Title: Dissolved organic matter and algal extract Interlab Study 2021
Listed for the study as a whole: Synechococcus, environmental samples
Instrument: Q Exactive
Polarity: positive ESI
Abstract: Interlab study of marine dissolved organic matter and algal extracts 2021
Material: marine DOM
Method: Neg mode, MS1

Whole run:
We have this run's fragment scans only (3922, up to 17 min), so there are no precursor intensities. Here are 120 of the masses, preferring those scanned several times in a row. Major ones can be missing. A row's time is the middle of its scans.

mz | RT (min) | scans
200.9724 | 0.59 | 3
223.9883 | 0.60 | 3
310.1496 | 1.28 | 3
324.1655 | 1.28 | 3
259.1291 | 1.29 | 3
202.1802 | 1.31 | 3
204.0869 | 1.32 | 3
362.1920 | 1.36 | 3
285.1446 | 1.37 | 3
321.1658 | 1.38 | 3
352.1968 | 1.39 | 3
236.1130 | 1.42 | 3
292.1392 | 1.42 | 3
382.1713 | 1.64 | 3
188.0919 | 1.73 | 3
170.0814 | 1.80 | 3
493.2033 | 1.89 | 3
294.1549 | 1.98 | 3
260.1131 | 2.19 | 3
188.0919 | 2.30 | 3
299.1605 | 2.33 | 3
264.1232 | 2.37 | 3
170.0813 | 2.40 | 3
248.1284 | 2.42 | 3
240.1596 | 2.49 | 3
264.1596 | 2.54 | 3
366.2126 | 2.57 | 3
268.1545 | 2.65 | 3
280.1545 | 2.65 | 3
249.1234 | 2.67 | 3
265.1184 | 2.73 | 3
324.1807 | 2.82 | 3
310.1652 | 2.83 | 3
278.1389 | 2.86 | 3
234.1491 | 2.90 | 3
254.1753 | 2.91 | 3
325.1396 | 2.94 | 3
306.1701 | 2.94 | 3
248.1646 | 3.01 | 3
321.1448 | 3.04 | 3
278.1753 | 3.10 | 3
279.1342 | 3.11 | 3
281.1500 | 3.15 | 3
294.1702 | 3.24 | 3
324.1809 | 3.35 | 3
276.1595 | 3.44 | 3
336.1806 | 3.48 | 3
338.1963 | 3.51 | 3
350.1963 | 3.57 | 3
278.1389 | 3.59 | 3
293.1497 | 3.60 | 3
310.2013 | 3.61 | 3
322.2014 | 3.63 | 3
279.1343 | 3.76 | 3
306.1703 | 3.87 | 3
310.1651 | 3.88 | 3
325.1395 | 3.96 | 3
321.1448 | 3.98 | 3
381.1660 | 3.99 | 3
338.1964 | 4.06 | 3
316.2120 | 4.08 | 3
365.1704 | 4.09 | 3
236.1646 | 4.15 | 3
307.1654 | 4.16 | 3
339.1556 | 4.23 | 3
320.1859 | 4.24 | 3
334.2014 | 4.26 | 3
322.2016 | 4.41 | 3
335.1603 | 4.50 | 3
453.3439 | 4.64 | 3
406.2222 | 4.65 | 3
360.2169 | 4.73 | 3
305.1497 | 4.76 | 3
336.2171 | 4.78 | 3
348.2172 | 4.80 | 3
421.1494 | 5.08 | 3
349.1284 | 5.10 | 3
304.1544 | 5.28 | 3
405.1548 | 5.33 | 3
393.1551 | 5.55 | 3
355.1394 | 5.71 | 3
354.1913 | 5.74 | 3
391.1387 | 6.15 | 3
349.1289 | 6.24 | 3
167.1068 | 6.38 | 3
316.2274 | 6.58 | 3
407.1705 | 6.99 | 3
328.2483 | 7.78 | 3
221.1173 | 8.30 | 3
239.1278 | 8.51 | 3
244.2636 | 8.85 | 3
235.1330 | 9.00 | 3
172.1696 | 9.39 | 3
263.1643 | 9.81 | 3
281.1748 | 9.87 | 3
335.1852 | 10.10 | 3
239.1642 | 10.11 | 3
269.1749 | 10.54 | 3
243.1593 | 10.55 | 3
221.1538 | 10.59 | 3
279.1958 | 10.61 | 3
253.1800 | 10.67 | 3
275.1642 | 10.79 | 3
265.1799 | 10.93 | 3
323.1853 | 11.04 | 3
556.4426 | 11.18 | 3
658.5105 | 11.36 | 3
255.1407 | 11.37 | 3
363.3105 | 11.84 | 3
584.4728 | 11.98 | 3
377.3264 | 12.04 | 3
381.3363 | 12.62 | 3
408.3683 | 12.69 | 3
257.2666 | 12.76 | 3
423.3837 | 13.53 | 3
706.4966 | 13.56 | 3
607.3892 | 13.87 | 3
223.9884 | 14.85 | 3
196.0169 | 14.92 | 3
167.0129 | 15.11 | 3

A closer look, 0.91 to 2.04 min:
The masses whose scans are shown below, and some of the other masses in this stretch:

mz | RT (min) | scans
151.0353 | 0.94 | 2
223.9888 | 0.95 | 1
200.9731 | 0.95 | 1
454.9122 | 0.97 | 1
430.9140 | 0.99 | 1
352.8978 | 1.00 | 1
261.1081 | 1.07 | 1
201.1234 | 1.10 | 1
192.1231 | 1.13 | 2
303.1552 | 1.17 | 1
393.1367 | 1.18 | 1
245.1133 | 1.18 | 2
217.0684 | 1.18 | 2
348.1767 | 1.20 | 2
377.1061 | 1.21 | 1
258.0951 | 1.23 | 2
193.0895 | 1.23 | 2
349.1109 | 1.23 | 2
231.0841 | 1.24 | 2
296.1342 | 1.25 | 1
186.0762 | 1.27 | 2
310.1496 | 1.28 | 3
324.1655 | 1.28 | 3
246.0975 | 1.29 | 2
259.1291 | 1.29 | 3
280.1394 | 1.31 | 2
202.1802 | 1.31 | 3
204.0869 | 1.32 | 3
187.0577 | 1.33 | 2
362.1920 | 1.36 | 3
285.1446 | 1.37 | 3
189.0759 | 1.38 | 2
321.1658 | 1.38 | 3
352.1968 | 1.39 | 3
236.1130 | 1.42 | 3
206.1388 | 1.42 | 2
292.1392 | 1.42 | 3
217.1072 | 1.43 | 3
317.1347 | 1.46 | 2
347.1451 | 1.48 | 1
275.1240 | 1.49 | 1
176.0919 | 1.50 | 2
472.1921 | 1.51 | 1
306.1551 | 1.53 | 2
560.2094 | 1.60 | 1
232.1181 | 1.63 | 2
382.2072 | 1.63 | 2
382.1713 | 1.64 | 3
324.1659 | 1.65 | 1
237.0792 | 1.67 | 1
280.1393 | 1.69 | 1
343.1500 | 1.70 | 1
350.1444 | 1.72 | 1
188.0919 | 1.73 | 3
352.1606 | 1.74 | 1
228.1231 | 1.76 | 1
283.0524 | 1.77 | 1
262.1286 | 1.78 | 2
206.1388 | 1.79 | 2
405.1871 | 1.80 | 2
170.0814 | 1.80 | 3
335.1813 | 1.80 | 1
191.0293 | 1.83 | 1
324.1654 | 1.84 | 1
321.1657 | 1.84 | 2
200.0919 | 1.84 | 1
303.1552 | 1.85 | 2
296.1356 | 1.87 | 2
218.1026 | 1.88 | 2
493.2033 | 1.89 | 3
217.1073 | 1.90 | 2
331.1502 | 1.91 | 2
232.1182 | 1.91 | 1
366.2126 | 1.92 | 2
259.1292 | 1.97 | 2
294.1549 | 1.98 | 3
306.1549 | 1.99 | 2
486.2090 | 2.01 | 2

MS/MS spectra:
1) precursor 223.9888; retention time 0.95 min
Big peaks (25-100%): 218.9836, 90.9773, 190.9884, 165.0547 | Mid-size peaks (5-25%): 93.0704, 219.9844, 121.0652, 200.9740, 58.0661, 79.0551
Likely inorganic or metal-containing ion. A better scan would help confirm this.

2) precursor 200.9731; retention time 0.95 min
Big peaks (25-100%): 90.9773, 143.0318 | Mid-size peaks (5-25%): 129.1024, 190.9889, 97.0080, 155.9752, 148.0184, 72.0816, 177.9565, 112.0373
Reads as iron adduct ion (FeC6H6N2ONa+). A better scan would help confirm this.

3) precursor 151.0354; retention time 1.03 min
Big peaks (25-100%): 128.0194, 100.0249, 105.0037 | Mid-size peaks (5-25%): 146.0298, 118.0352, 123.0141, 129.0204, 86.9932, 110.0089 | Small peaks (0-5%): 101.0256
Reads as magnesium adduct ion (MgC5H7N2O2+).

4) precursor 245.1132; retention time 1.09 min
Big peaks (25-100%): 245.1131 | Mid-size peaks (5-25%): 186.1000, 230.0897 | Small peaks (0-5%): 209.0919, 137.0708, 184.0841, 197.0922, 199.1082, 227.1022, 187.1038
Likely Palythine, COC1=C(NCC(=O)O)CC(O)(CO)CC1=N (C10H16N2O5, [M+H]+).
Annotated peaks:
  137.0708 C7H9N2O+
  197.0922 C9H13N2O3+
  199.1082 C9H15N2O3+
  209.0919 C10H13N2O3+
  230.0897 C9H14N2O5+•
  245.1131 C10H17N2O5+ (precursor)
Structure candidates for C10H16N2O5 [M+H]+, most likely first:
  Palythine, COC1=C(NCC(=O)O)CC(O)(CO)CC1=N (79%)
  none of these (21%)

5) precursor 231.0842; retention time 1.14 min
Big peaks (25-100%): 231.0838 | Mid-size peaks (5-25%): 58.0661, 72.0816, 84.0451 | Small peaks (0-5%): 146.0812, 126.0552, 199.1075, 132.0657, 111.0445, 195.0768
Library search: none. No confident formula. Low-mass fragments fit 126.0552 C6H8NO2+, 84.0451 C4H6NO+. Often a marker: 84.0451 (glutamate or glutamine fragment); isomers are possible.

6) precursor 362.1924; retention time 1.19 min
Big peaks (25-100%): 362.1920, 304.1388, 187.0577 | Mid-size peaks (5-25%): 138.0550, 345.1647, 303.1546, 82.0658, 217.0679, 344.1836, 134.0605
Ion C15H28N3O7+, likely [M+H]+ of C15H27N3O7; structure open.
Annotated peaks:
  82.0658 C5H8N+
  134.0605 C8H8NO+
  138.0550 C7H8NO2+
  344.1836 C15H26N3O6+
  362.1920 C15H28N3O7+ (precursor)

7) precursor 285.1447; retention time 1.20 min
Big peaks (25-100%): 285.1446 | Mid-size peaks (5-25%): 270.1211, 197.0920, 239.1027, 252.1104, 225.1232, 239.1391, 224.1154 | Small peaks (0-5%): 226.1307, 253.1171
Likely Palythene, CC=CNC1=C(OC)C(=NCC(=O)O)CC(O)(CO)C1 (C13H20N2O5, [M+H]+). Class: Carboxylic acids and derivatives.
Annotated peaks:
  197.0920 C9H13N2O3+
  224.1154 C11H16N2O3+•
  225.1232 C11H17N2O3+
  239.1027 C11H15N2O4+
  239.1391 C12H19N2O3+
  252.1104 C12H16N2O4+•
  270.1211 C12H18N2O5+•
  285.1446 C13H21N2O5+ (precursor)
Structure candidates for C13H20N2O5 [M+H]+, most likely first:
  Palythene, CC=CNC1=C(OC)C(=NCC(=O)O)CC(O)(CO)C1 (76%)
  none of these (24%)

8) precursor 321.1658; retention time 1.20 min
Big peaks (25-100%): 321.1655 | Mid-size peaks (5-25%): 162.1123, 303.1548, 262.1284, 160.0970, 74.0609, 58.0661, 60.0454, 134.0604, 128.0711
Ion C13H25N2O7+, likely [M+H]+ of C13H24N2O7; structure open.
Annotated peaks:
  58.0661 C3H8N+
  60.0454 C2H6NO+
  74.0609 C3H8NO+
  128.0711 C6H10NO2+
  134.0604 C8H8NO+
  160.0970 C7H14NO3+
  162.1123 C7H16NO3+
  321.1655 C13H25N2O7+ (precursor)

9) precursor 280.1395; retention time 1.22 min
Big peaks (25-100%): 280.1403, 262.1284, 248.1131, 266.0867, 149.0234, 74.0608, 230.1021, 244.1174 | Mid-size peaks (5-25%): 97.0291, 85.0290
Ion C11H22NO7+, likely [M+H]+ of C11H21NO7; structure open.
Annotated peaks:
  74.0608 C3H8NO+
  85.0290 C4H5O2+
  97.0291 C5H5O2+
  149.0234 C8H5O3+
  230.1021 C10H16NO5+
  248.1131 C10H18NO6+
  262.1284 C11H20NO6+
  280.1403 C11H22NO7+ (precursor)

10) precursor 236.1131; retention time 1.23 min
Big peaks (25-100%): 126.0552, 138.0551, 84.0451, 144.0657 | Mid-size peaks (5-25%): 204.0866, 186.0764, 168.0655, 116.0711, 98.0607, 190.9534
Tentatively Methyl 2-acetamido-2-deoxy-glucopyranoside, COC1OC(CO)C(O)C(O)C1NC(C)=O or a related isomer (C9H17NO6, [M+H]+). Class: Organooxygen compounds.
Annotated peaks:
  84.0451 C4H6NO+
  98.0607 C5H8NO+
  116.0711 C5H10NO2+
  126.0552 C6H8NO2+
  138.0551 C7H8NO2+
  144.0657 C6H10NO3+
  168.0655 C8H10NO3+
  186.0764 C8H12NO4+
  204.0866 C8H14NO5+

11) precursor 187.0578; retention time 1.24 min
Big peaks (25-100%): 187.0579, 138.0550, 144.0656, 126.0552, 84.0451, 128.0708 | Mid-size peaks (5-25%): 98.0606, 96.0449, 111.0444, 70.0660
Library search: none. No confident formula. Low-mass fragments fit 96.0449 C5H6NO+, 84.0451 C4H6NO+. Often a marker: 84.0451 (glutamate or glutamine fragment); isomers are possible.

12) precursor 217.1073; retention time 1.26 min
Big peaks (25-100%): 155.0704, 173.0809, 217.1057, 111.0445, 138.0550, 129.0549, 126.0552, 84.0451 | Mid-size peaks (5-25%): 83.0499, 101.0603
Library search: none. No confident formula. Low-mass fragments fit 155.0704 C8H11O3+, 138.0550 C7H8NO2+, 129.0549 C6H9O3+, 111.0445 C6H7O2+, 101.0603 C5H9O2+, 84.0451 C4H6NO+, 83.0499 C5H7O+. Often a marker: 84.0451 (glutamate or glutamine fragment); isomers are possible.

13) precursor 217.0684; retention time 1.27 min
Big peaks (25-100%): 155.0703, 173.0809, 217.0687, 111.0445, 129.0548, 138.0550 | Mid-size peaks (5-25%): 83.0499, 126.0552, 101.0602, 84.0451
Best ion formula, uncertain: C7H14NaO6+. The call may need more than this one scan.

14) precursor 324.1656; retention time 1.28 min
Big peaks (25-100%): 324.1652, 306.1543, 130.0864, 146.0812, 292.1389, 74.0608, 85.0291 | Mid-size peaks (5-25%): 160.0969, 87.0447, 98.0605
Ion C13H26NO8+, likely [M+H]+ of C13H25NO8; structure open. Class: Organooxygen compounds.
Annotated peaks:
  74.0608 C3H8NO+
  85.0291 C4H5O2+
  87.0447 C4H7O2+
  98.0605 C5H8NO+
  130.0864 C6H12NO2+
  146.0812 C6H12NO3+
  160.0969 C7H14NO3+
  292.1389 C12H22NO7+
  324.1652 C13H26NO8+ (precursor)

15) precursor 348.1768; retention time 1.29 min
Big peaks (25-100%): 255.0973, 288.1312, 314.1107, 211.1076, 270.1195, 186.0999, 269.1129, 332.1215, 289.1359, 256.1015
Ion C14H26N3O7+, likely [M+NH4]+ of C14H22N2O7; structure open.

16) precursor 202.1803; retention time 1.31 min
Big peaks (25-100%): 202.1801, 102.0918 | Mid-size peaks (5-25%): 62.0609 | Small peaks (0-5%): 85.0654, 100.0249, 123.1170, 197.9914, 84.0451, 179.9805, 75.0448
Likely 4-Hydroxy-1-(2-hydroxyethyl)-2,2,6,6-tetramethylpiperidine, CC1(C)CC(O)CC(C)(C)N1CCO (C11H23NO2, [M+H]+). Class: Piperidines.
Annotated peaks:
  62.0609 C2H8NO+
  75.0448 C3H7O2+
  84.0451 C4H6NO+
  85.0654 C5H9O+
  102.0918 C5H12NO+
  123.1170 C9H15+
  202.1801 C11H24NO2+ (precursor)
Structure candidates for C11H23NO2 [M+H]+, most likely first:
  4-Hydroxy-1-(2-hydroxyethyl)-2,2,6,6-tetramethylpiperidine, CC1(C)CC(O)CC(C)(C)N1CCO (76%)
  1-(2-hydroxyethyl)-2,2,5,6-tetramethylpiperidin-4-ol, CC1C(O)CC(C)(C)N(CCO)C1C (4%)
  1-(2-hydroxyethyl)-2,2,5,5-tetramethylpiperidin-4-ol, CC1(C)CN(CCO)C(C)(C)CC1O (4%)
  none of these (16%)

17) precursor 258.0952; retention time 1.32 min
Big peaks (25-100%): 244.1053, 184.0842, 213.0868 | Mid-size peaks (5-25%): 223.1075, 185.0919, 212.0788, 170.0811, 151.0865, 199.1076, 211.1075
Ion formula C9H17NNaO6+; adduct and structure open. Another ion of the same compound would help confirm this. Some main peaks are unassigned, so the spectrum may be mixed.

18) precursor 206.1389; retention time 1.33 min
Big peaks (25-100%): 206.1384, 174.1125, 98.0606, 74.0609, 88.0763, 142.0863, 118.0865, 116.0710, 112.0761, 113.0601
Ion C9H20NO4+, likely [M+H]+ of C9H19NO4; structure open.
Annotated peaks:
  74.0609 C3H8NO+
  88.0763 C4H10NO+
  98.0606 C5H8NO+
  112.0761 C6H10NO+
  113.0601 C6H9O2+
  116.0710 C5H10NO2+
  118.0865 C5H12NO2+
  142.0863 C7H12NO2+
  174.1125 C8H16NO3+
  206.1384 C9H20NO4+ (precursor)

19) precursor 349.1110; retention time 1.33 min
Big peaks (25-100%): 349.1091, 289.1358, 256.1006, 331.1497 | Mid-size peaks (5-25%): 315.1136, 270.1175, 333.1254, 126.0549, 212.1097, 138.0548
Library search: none. No confident formula.

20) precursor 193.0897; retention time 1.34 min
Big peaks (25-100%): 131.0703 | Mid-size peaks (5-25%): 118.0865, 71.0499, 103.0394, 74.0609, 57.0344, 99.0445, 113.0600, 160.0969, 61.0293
Ion C8H17O3S+, likely [M]+ of C8H17O3S; structure open.
Annotated peaks:
  57.0344 C3H5O+
  61.0293 C2H5O2+
  71.0499 C4H7O+
  99.0445 C5H7O2+
  103.0394 C4H7O3+
  113.0600 C6H9O2+
  131.0703 C6H11O3+

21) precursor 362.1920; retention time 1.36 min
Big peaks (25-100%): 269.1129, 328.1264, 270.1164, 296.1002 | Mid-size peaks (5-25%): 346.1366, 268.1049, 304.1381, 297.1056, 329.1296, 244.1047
Reads as calcium adduct ion (CaC15H34N2O3S+).

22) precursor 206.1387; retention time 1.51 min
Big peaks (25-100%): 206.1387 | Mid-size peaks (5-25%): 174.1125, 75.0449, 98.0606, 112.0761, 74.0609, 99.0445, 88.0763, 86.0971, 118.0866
Ion formula C9H20NO4+; adduct and structure open.
Annotated peaks:
  74.0609 C3H8NO+
  75.0449 C3H7O2+
  86.0971 C5H12N+
  88.0763 C4H10NO+
  98.0606 C5H8NO+
  99.0445 C5H7O2+
  112.0761 C6H10NO+
  118.0866 C5H12NO2+
  174.1125 C8H16NO3+
  206.1387 C9H20NO4+ (precursor)

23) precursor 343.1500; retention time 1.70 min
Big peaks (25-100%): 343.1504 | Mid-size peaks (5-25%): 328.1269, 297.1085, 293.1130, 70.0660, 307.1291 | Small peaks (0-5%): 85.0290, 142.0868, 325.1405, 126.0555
Ion C15H23N2O7+, likely [M+H]+ of C15H22N2O7; structure open.
Annotated peaks:
  70.0660 C4H8N+
  85.0290 C4H5O2+
  126.0555 C6H8NO2+
  142.0868 C7H12NO2+
  297.1085 C13H17N2O6+
  307.1291 C15H19N2O5+
  325.1405 C15H21N2O6+
  328.1269 C14H20N2O7+•
  343.1504 C15H23N2O7+ (precursor)

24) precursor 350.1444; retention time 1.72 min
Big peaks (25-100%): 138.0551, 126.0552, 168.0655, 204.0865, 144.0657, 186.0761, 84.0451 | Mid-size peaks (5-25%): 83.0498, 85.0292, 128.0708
Ion formula C14H24NO9+; adduct and structure open.
Annotated peaks:
  83.0498 C5H7O+
  84.0451 C4H6NO+
  85.0292 C4H5O2+
  126.0552 C6H8NO2+
  128.0708 C6H10NO2+
  138.0551 C7H8NO2+
  144.0657 C6H10NO3+
  168.0655 C8H10NO3+
  186.0761 C8H12NO4+
  204.0865 C8H14NO5+

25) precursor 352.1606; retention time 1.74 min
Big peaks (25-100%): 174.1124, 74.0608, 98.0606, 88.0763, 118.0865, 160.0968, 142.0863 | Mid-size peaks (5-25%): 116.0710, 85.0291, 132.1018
Best ion formula, uncertain: C14H26NO9+.
Annotated peaks:
  74.0608 C3H8NO+
  85.0291 C4H5O2+
  88.0763 C4H10NO+
  98.0606 C5H8NO+
  116.0710 C5H10NO2+
  118.0865 C5H12NO2+
  132.1018 C6H14NO2+
  142.0863 C7H12NO2+
  160.0968 C7H14NO3+
  174.1124 C8H16NO3+

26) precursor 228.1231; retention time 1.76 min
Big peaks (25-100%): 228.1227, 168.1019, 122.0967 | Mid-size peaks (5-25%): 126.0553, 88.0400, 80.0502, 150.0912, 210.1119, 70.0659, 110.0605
Ion formula C11H18NO4+; adduct and structure open. Class: Carboxylic acids and derivatives.
Annotated peaks:
  70.0659 C4H8N+
  80.0502 C5H6N+
  88.0400 C3H6NO2+
  110.0605 C6H8NO+
  122.0967 C8H12N+
  126.0553 C6H8NO2+
  150.0912 C9H12NO+
  168.1019 C9H14NO2+
  228.1227 C11H18NO4+ (precursor)

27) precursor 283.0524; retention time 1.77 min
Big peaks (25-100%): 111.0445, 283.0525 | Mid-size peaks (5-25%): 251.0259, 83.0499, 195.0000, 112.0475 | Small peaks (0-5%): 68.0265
The ion is best explained as C17H12ClO2+.
Annotated peaks:
  83.0499 C5H7O+
  111.0445 C6H7O2+
  251.0259 C16H8ClO+
  283.0525 C17H12ClO2+ (precursor)

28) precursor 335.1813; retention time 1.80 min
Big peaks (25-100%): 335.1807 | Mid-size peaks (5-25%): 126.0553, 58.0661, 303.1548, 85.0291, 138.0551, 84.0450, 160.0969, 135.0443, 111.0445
Ion formula C14H27N2O7+; adduct and structure open. Another ion of the same compound would help confirm this.
Annotated peaks:
  58.0661 C3H8N+
  84.0450 C4H6NO+
  85.0291 C4H5O2+
  111.0445 C6H7O2+
  126.0553 C6H8NO2+
  135.0443 C8H7O2+
  138.0551 C7H8NO2+
  160.0969 C7H14NO3+
  335.1807 C14H27N2O7+ (precursor)

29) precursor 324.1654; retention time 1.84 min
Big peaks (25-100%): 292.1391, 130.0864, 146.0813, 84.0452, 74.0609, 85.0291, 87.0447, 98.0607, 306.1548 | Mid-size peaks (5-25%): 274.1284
Ion formula C13H26NO8+; adduct and structure open. Class: Organooxygen compounds.
Annotated peaks:
  74.0609 C3H8NO+
  84.0452 C4H6NO+
  85.0291 C4H5O2+
  87.0447 C4H7O2+
  98.0607 C5H8NO+
  130.0864 C6H12NO2+
  146.0813 C6H12NO3+
  274.1284 C12H20NO6+
  292.1391 C12H22NO7+
  306.1548 C13H24NO7+

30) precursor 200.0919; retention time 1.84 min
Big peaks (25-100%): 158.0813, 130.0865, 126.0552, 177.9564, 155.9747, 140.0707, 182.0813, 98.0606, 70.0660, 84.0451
Ion formula C9H14NO4+; adduct and structure open.
Annotated peaks:
  70.0660 C4H8N+
  84.0451 C4H6NO+
  98.0606 C5H8NO+
  126.0552 C6H8NO2+
  130.0865 C6H12NO2+
  140.0707 C7H10NO2+
  158.0813 C7H12NO3+
  182.0813 C9H12NO3+

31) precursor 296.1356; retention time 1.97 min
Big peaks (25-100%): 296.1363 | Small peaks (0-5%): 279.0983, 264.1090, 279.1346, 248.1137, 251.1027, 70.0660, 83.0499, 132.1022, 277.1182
Best ion formula, uncertain: C12H18N5O4+. The call may need more than this one scan.
Annotated peaks:
  70.0660 C4H8N+
  83.0499 C5H7O+
  132.1022 C6H14NO2+
  264.1090 C11H14N5O3+
  277.1182 C12H15N5O3+•
  296.1363 C12H18N5O4+ (precursor)
Structure candidates for C12H17N5O4 [M+H]+, most likely first:
  N6,N6-Dimethyladenosine, CN(C)c1ncnc2c1ncn2C1OC(CO)C(O)C1O (27%)
  none of these (73%)

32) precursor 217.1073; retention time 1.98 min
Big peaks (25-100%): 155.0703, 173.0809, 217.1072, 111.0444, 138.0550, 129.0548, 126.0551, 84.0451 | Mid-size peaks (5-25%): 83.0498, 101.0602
Best ion formula, uncertain: C10H17O5+.
Annotated peaks:
  83.0498 C5H7O+
  101.0602 C5H9O2+
  111.0444 C6H7O2+
  129.0548 C6H9O3+
  155.0703 C8H11O3+
  173.0809 C8H13O4+
  217.1072 C10H17O5+ (precursor)
Structure candidates for C10H16O5 [M+H]+, most likely first:
  Lactone G (AA-DEG), O=C1CCCCC(=O)OCCOCCO1 (21%)
  none of these (79%)

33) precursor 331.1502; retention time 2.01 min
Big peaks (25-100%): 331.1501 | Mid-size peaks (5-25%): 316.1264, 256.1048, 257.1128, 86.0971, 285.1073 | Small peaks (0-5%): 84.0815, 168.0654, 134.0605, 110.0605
Ion C14H23N2O7+, likely [M+H]+ of C14H22N2O7; structure open.
Annotated peaks:
  84.0815 C5H10N+
  86.0971 C5H12N+
  110.0605 C6H8NO+
  134.0605 C8H8NO+
  168.0654 C8H10NO3+
  316.1264 C13H20N2O7+•
  331.1501 C14H23N2O7+ (precursor)

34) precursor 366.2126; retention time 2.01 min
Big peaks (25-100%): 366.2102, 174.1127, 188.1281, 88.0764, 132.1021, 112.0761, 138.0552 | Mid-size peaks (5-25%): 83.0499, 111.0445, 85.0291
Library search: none. Candidate ion formulas, none certain: C16H32NO8+, score 0.83. Assuming C16H32NO8+: assigned product ions: 188.1281 C9H18NO3+, 174.1127 C8H16NO3+, 111.0445 C6H7O2+, 85.0291 C4H5O2+, 83.0499 C5H7O+.

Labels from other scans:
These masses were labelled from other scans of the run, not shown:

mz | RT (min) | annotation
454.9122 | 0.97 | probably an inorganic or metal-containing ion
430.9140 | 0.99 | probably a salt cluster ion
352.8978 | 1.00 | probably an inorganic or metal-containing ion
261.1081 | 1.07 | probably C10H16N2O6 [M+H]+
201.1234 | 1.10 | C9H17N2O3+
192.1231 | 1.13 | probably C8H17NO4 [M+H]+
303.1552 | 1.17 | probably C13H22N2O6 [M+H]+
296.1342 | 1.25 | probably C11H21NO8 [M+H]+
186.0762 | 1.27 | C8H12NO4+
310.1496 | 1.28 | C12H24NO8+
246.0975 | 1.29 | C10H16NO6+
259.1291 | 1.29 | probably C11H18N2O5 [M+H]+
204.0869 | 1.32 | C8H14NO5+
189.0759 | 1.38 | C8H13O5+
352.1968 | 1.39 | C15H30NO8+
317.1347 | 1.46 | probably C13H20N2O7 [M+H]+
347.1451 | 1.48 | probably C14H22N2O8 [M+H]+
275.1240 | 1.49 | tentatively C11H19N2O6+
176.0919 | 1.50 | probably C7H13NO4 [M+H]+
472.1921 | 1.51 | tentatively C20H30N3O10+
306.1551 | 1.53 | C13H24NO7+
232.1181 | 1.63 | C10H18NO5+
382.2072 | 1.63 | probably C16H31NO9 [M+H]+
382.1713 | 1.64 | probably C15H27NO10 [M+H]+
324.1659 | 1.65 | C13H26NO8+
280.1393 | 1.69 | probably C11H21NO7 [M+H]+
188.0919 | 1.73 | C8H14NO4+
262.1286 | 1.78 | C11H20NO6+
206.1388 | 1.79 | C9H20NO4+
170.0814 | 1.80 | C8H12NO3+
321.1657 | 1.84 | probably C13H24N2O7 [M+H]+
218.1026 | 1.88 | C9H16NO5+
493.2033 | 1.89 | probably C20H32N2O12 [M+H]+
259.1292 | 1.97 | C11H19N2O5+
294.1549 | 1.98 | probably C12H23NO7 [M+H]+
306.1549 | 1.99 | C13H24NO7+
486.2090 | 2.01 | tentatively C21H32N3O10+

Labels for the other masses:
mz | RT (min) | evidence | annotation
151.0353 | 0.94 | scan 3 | probably a magnesium adduct ion
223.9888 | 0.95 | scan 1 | probably an inorganic or metal-containing ion
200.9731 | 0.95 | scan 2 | probably an iron adduct ion
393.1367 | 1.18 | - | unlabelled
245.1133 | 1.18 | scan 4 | likely Palythine, C10H16N2O5 [M+H]+
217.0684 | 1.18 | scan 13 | tentatively C7H14NaO6+
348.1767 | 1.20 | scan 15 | probably C14H22N2O7 [M+NH4]+
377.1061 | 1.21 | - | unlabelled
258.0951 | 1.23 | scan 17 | probably C9H17NNaO6+ (the spectrum may be mixed)
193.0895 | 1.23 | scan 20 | probably C8H17O3S [M]+
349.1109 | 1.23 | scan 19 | unlabelled
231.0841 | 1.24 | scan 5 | unlabelled
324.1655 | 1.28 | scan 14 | probably C13H25NO8 [M+H]+
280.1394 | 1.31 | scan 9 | probably C11H21NO7 [M+H]+
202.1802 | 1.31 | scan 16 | likely 4-Hydroxy-1-(2-hydroxyethyl)-2,2,6,6-tetramethylpiperidine, C11H23NO2 [M+H]+, usually a lab contaminant
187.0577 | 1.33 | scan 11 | unlabelled
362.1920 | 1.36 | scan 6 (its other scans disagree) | probably C15H27N3O7 [M+H]+
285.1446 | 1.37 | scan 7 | likely Palythene, C13H20N2O5 [M+H]+
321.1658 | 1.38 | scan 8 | probably C13H24N2O7 [M+H]+
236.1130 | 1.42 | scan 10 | tentatively Methyl 2-acetamido-2-deoxy-glucopyranoside or an isomer, C9H17NO6 [M+H]+
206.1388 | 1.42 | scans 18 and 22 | probably C9H19NO4 [M+H]+
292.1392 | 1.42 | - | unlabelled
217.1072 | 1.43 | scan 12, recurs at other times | unlabelled (perhaps background, or a peak's tail)
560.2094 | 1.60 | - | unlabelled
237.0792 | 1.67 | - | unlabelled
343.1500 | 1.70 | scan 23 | probably C15H22N2O7 [M+H]+
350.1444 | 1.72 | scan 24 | C14H24NO9+
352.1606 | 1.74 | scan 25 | tentatively C14H26NO9+
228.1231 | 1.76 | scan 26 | C11H18NO4+
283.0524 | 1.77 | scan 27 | C17H12ClO2+
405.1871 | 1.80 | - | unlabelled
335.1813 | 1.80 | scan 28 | probably C14H27N2O7+
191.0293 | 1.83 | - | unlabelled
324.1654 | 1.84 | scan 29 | C13H26NO8+
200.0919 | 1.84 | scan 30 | C9H14NO4+
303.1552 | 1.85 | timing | probably [M+H-H2O]+ of the molecule that gives 321.1657 (C13H24N2O7)
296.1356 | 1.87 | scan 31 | tentatively C12H18N5O4+
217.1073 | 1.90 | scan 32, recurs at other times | tentatively C10H17O5+ (perhaps background, or a peak's tail)
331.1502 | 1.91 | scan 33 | probably C14H22N2O7 [M+H]+
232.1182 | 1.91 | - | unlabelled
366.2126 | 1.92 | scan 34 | unlabelled

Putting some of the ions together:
- At 1.84 min, 2 masses probably come from one molecule, C13H24N2O7: 321.1657 [M+H]+ and 303.1552 [M+H-H2O]+.